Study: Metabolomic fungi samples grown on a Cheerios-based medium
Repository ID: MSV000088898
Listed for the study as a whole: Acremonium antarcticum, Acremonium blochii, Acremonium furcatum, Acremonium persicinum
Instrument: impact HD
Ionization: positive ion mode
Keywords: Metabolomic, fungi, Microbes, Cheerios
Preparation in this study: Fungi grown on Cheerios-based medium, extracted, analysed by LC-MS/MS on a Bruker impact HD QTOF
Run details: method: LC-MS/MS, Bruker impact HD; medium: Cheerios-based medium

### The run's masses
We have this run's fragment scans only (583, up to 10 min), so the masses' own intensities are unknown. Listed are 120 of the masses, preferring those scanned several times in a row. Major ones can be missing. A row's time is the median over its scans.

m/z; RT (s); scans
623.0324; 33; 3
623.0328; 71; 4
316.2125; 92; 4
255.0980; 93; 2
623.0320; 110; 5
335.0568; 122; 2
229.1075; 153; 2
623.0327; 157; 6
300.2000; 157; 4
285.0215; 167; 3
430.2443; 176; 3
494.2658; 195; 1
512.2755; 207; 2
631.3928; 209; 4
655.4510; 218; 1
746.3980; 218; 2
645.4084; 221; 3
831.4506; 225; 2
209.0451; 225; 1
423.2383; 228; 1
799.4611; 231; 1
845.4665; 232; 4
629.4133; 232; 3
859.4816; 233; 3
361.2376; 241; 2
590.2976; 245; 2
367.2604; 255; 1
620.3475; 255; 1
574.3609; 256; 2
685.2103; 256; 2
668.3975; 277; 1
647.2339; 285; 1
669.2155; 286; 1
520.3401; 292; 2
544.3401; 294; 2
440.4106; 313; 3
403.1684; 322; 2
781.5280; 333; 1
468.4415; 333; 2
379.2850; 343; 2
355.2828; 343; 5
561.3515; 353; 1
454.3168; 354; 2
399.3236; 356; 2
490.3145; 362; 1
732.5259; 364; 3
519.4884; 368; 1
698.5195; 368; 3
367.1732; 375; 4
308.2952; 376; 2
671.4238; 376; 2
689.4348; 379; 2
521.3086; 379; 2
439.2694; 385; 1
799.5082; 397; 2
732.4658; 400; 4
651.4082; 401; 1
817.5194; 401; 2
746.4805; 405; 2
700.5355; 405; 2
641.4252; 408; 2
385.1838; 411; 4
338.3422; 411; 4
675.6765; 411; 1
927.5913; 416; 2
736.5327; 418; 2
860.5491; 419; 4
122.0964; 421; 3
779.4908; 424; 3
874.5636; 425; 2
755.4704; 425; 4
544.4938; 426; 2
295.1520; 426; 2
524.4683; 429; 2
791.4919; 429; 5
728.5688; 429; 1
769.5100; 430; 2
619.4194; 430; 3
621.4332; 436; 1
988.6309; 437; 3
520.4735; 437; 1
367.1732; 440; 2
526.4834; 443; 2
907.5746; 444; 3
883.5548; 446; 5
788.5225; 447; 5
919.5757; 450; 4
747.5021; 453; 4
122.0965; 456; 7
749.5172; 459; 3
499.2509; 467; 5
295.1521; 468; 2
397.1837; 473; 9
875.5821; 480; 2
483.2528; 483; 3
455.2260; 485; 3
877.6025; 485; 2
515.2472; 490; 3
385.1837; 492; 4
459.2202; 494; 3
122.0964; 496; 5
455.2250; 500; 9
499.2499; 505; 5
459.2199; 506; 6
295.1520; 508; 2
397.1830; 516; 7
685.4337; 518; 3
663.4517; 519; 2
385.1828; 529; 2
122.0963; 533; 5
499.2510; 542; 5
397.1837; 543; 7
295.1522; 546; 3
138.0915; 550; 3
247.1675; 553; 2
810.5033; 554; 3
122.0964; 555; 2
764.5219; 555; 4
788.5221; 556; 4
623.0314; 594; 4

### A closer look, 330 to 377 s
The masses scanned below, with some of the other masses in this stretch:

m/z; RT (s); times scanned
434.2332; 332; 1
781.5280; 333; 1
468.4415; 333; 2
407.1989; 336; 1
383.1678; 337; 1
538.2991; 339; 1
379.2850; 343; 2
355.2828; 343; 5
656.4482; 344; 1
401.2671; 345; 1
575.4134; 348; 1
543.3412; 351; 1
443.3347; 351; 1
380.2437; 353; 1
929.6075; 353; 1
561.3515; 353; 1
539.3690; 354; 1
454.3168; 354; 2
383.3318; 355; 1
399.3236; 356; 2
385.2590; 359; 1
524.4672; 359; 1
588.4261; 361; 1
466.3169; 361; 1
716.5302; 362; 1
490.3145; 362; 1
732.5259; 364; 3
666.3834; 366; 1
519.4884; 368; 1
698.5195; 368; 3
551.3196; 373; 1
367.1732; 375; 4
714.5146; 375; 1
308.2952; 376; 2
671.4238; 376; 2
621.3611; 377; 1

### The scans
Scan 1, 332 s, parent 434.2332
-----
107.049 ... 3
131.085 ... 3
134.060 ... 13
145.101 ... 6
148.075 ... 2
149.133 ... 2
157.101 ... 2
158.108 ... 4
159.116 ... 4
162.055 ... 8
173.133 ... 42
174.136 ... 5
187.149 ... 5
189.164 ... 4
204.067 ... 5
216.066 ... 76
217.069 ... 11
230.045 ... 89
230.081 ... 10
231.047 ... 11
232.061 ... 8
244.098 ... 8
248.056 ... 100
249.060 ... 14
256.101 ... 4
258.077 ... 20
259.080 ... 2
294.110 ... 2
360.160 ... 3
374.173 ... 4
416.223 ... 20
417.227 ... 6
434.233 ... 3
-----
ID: Precursor loses H2O to 416.223. Fragments: 258.077 C14H12NO4+, 230.045 C12H8NO4+, 216.066 C12H10NO3+, 173.133 C13H17+. Likely formula C27H31NO4 ([M+H]+, ion C27H32NO4+). Estimated probability 0.88.
Ranked candidates for C27H31NO4 [M+H]+:
Ilicicolin H, CC=CC1C(C(=O)c2c(O)ncc(-c3ccc(O)cc3)c2O)C=C(C)C2CCC(C)CC21 (0.50)
CC1CCC2C(C=CC(C)C2(C)C=CC(=O)c2c(O)c(-c3ccc(O)cc3)c[nH]c2=O)C1 (0.08)
not listed (0.42)

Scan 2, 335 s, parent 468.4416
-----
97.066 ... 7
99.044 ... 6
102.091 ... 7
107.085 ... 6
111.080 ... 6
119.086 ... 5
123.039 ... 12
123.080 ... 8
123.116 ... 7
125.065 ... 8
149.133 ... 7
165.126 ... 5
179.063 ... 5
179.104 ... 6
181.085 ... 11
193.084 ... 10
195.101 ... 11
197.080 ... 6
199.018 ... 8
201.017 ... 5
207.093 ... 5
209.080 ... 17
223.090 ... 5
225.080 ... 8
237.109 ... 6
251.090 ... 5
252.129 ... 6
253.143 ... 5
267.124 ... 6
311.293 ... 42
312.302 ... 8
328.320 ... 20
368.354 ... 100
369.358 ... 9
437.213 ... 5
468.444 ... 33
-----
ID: Fragments: 368.354 C23H46NO2+, 328.320 C20H42NO2+, 311.293 C20H39O2+, 149.133 C11H17+, 123.080 C8H11O+, 102.091 C5H12NO+. Best ion formula, uncertain: C29H58NO3+. Estimated probability 0.83.

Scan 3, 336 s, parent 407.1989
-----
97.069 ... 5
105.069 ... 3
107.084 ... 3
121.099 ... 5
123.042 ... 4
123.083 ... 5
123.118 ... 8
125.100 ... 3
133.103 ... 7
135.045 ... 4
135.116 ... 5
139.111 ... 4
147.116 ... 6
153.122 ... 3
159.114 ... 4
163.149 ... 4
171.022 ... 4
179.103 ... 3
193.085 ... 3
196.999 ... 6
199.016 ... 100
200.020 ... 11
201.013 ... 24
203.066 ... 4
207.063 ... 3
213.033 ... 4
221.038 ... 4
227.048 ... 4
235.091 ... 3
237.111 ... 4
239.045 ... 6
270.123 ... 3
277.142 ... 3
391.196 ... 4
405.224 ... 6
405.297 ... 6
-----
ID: Fragment formulas: 239.045 C12H12ClO3+, 199.016 C9H8ClO3+, 196.999 C9H6ClO3+, 147.116 C11H15+, 135.116 C10H15+, 123.118 C9H15+. Likely formula C23H31ClO4 ([M+H]+, ion C23H32ClO4+). Estimated probability 0.93.
Ranked candidates for C23H31ClO4 [M+H]+:
Ilicicolin C, CC(=CCc1c(O)c(Cl)c(C)c(C=O)c1O)CCC1(C)C(C)CCC(=O)C1C (0.22)
C=C1CCC(O)C(C)(C)C1CCC(C)=CCc1c(O)c(Cl)c(C)c(C=O)c1O (0.09)
LL-Z1272alpha epoxide, CC(=CCc1c(O)c(Cl)c(C)c(C=O)c1O)CCC=C(C)CCC1OC1(C)C (0.04)
C=C(C)C(O)CCC(C)=CCCC(C)=CCc1c(O)c(Cl)c(C)c(C=O)c1O (0.03)
not listed (0.62)

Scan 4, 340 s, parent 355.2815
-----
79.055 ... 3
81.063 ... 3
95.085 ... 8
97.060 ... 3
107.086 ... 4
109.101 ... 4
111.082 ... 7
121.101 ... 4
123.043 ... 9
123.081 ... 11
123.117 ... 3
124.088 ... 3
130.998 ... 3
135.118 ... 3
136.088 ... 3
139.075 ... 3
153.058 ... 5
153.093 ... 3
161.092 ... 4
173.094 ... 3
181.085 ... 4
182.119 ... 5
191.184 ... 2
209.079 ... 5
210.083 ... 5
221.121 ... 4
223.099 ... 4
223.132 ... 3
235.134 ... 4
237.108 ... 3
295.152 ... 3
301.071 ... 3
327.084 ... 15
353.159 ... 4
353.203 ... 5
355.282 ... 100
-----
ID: Ion formula C21H39O4+; adduct and structure open. This scan alone may not settle the call.

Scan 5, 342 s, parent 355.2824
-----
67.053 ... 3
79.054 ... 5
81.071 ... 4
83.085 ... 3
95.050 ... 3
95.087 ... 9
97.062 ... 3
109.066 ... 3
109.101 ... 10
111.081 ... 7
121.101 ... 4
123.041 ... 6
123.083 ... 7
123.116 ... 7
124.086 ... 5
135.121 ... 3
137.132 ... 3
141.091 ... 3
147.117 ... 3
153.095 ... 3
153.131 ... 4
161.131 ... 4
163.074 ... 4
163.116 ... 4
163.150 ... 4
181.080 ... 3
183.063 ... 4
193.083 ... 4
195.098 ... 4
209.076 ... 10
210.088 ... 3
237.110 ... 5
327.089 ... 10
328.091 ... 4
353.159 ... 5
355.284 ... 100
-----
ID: Ion formula C21H39O4+; adduct and structure open. This scan alone may not settle the call.

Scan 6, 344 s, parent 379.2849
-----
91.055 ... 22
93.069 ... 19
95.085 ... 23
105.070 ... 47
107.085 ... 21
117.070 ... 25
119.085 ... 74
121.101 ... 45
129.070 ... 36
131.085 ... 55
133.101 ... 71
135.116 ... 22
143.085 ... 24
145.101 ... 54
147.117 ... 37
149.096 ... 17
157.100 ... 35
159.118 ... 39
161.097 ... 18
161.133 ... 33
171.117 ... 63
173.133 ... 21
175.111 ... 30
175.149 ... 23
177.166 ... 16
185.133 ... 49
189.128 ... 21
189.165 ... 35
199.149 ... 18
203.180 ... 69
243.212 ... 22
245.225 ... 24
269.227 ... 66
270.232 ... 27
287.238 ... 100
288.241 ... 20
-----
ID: Fragment formulas: 287.238 C20H31O+, 119.085 C9H11+. Likely formula C23H38O4 ([M+H]+, ion C23H39O4+). Estimated probability 0.97.

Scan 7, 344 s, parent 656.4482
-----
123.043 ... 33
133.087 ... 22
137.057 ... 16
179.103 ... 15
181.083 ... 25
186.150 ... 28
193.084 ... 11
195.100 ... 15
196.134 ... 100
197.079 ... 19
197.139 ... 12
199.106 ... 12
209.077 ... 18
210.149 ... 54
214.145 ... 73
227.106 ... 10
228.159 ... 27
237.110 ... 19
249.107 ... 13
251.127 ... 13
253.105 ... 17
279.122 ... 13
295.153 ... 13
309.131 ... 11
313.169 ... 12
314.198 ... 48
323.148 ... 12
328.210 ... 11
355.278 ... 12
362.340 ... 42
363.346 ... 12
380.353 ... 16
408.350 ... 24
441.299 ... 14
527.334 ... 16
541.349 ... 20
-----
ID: Fragments: 362.340 C24H44NO+, 214.145 C11H20NO3+, 210.149 C12H20NO2+, 196.134 C11H18NO2+. Likely formula C34H61N3O9 ([M+H]+, ion C34H62N3O9+). Estimated probability 0.82.
Ranked candidates for C34H61N3O9 [M+H]+:
CC(C)CC1C(=O)OC(C(C)C)C(=O)N(C)C(C(C)C)C(=O)OC(C(C)C)C(=O)N(C)C(C(C)C)C(=O)OC(C(C)C)C(O)N1C (in silico) (0.19)
not listed (0.81)

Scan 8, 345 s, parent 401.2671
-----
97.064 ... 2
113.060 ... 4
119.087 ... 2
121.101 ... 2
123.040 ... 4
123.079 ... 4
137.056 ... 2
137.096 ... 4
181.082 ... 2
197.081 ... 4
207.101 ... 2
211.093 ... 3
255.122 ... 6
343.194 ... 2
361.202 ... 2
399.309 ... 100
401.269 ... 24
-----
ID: Elutes with scan 6, and together they fit one molecule, C23H38O4, as [M+H]+ there and [M+Na]+ here. The ion is then C23H38NaO4+.

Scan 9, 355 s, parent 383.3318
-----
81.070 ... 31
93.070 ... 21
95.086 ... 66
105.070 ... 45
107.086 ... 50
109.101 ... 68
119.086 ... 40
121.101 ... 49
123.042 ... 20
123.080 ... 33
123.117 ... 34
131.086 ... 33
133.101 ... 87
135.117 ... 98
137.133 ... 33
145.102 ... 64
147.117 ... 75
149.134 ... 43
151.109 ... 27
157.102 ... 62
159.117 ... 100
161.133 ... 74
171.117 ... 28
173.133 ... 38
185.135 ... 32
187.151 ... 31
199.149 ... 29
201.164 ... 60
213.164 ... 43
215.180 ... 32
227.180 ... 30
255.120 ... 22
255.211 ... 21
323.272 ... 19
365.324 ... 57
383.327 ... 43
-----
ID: Fragments: 161.133 C12H17+, 159.117 C12H15+, 147.117 C11H15+, 135.117 C10H15+, 133.101 C10H13+, 109.101 C8H13+. Ion formula C27H43O+; adduct and structure open. Estimated probability 1.00.

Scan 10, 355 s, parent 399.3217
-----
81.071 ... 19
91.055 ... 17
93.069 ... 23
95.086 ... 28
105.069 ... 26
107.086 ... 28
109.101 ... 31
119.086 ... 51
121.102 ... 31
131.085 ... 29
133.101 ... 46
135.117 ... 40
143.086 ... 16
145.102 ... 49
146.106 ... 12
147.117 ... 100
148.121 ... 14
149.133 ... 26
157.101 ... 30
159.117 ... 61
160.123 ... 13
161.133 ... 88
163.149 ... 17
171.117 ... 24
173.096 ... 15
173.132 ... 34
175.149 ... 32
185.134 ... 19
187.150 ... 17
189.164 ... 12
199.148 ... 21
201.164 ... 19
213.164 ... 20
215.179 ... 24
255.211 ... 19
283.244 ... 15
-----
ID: Candidate ion formulas, none certain: C22H43N2O4+ 0.74. If right, neutral C22H42N2O4, [M+H]+. Under C22H43N2O4+: assigned ions: 161.133 C12H17+, 159.117 C12H15+, 147.117 C11H15+, 119.086 C9H11+. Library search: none.

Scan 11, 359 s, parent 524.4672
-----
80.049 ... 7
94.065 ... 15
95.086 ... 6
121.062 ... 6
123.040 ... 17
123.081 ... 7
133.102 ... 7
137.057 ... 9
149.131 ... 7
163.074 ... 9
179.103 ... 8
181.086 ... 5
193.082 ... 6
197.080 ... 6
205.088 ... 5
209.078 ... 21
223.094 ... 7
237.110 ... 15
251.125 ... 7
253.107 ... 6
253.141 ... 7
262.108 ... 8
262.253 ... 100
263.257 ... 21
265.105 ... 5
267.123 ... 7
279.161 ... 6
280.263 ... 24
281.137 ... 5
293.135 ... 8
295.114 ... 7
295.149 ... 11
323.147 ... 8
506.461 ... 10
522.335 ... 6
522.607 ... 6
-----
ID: Best ion formula, uncertain: C32H62NO4+. Estimated probability 0.90.

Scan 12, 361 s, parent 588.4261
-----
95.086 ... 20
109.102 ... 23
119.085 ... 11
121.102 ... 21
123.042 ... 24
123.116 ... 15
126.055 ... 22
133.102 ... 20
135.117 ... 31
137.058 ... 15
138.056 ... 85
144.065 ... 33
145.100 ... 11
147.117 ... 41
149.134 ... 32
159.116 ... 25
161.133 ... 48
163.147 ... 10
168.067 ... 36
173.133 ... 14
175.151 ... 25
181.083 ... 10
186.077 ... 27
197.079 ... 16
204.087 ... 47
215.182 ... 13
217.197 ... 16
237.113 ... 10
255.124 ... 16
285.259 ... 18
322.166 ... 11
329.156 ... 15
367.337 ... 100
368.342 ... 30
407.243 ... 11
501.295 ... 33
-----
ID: Fragments with one fitting formula: 161.133 C12H17+, 147.117 C11H15+, 144.065 C6H10NO3+, 138.056 C7H8NO2+, 135.117 C10H15+. No formula scored well. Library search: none.

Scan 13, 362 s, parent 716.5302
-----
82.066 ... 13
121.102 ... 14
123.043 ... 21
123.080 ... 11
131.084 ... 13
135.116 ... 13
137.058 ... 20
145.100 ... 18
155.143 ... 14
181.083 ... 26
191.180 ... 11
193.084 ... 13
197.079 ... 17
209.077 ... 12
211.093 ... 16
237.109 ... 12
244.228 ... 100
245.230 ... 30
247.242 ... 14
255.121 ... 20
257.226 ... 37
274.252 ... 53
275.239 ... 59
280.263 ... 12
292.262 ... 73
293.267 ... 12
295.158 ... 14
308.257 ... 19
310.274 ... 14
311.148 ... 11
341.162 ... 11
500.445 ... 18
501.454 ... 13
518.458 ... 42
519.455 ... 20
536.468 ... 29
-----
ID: Precursor loses C6H12O6 to 536.468. Fragments: 292.262 C19H34NO+, 274.252 C19H32N+, 244.228 C14H30NO2+. Tentatively the lipid HexCer 33:2;O4 (C39H73NO10, [M+H]+). Estimated probability 0.58.

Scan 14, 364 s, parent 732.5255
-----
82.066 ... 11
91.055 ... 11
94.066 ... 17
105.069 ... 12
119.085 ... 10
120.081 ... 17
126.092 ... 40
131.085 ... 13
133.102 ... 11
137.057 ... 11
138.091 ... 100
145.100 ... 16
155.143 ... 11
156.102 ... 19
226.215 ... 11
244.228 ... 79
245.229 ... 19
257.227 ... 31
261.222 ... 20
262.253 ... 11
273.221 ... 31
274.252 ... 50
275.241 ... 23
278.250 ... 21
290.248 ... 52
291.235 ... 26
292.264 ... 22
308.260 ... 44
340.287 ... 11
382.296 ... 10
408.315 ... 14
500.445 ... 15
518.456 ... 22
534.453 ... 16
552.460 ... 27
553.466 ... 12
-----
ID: Precursor loses C6H12O6 to 552.460. Fragments with one fitting formula: 156.102 C8H14NO2+, 131.085 C10H11+, 120.081 C8H10N+, 105.069 C8H9+, 94.066 C6H8N+. Possible markers: 120.081 (phenylalanine immonium). No formula scored well. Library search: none.

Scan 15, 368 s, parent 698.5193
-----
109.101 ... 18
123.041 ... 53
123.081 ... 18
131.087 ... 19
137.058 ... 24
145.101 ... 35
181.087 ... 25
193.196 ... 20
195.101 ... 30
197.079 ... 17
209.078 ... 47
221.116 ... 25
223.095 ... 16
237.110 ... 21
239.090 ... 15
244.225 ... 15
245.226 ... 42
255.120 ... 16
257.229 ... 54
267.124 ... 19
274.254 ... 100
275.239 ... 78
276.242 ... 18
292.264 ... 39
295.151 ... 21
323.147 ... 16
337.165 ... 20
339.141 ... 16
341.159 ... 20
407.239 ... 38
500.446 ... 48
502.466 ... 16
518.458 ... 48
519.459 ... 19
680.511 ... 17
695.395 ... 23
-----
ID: Precursor loses H2O to 680.511, C6H12O6 to 518.458. Fragments: 518.458 C33H60NO3+, 500.446 C33H58NO2+, 292.264 C19H34NO+, 274.254 C19H32N+, 245.226 C18H29+, 145.101 C11H13+. Likely the lipid HexCer 33:3;O3 (C39H71NO9, [M+H]+). Estimated probability 0.87.

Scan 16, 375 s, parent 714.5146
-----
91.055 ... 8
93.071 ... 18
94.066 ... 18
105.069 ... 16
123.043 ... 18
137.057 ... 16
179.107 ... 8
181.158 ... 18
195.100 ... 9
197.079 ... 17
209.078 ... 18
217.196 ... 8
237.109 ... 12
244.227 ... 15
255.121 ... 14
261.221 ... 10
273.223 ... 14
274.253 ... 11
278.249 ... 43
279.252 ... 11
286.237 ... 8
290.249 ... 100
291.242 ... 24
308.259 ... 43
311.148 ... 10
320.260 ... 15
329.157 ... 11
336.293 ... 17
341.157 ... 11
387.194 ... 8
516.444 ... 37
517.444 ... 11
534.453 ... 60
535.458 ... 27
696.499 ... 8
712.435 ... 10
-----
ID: Precursor loses C6H12O6 to 534.453. Fragments: 534.453 C33H60NO4+, 308.259 C19H34NO2+, 290.249 C19H32NO+, 278.249 C18H32NO+. Tentatively the lipid HexCer 33:3;O4 (C39H71NO10, [M+H]+). Estimated probability 0.68.

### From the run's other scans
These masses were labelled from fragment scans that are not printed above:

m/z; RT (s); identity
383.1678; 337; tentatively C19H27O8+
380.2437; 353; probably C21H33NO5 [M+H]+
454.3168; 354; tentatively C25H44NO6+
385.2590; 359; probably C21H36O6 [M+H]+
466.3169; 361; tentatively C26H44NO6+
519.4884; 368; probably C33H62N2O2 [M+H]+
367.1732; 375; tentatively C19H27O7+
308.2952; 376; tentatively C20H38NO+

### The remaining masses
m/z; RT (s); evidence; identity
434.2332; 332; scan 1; probably C27H31NO4 [M+H]+
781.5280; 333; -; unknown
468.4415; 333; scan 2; tentatively C29H58NO3+
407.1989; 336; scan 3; probably C23H31ClO4 [M+H]+
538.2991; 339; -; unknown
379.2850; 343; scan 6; probably C23H38O4 [M+H]+
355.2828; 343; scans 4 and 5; probably C21H39O4+
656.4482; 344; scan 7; probably C34H61N3O9 [M+H]+
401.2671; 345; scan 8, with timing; probably [M+Na]+ of the molecule that gives 379.2850 (C23H38O4)
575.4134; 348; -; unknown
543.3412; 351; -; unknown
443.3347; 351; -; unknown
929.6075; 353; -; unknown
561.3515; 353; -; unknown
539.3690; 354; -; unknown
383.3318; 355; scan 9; C27H43O+
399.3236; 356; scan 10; unknown
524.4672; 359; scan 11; tentatively C32H62NO4+
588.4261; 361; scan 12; unknown
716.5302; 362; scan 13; tentatively HexCer 33:2;O4, C39H73NO10 [M+H]+
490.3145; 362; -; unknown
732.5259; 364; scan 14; unknown
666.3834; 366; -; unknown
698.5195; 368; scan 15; likely HexCer 33:3;O3, C39H71NO9 [M+H]+
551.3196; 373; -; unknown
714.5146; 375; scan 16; tentatively HexCer 33:3;O4, C39H71NO10 [M+H]+
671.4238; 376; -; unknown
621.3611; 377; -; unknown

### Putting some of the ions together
- At 343 s, 2 masses probably come from one molecule, C23H38O4: 379.2850 [M+H]+ and 401.2671 [M+Na]+.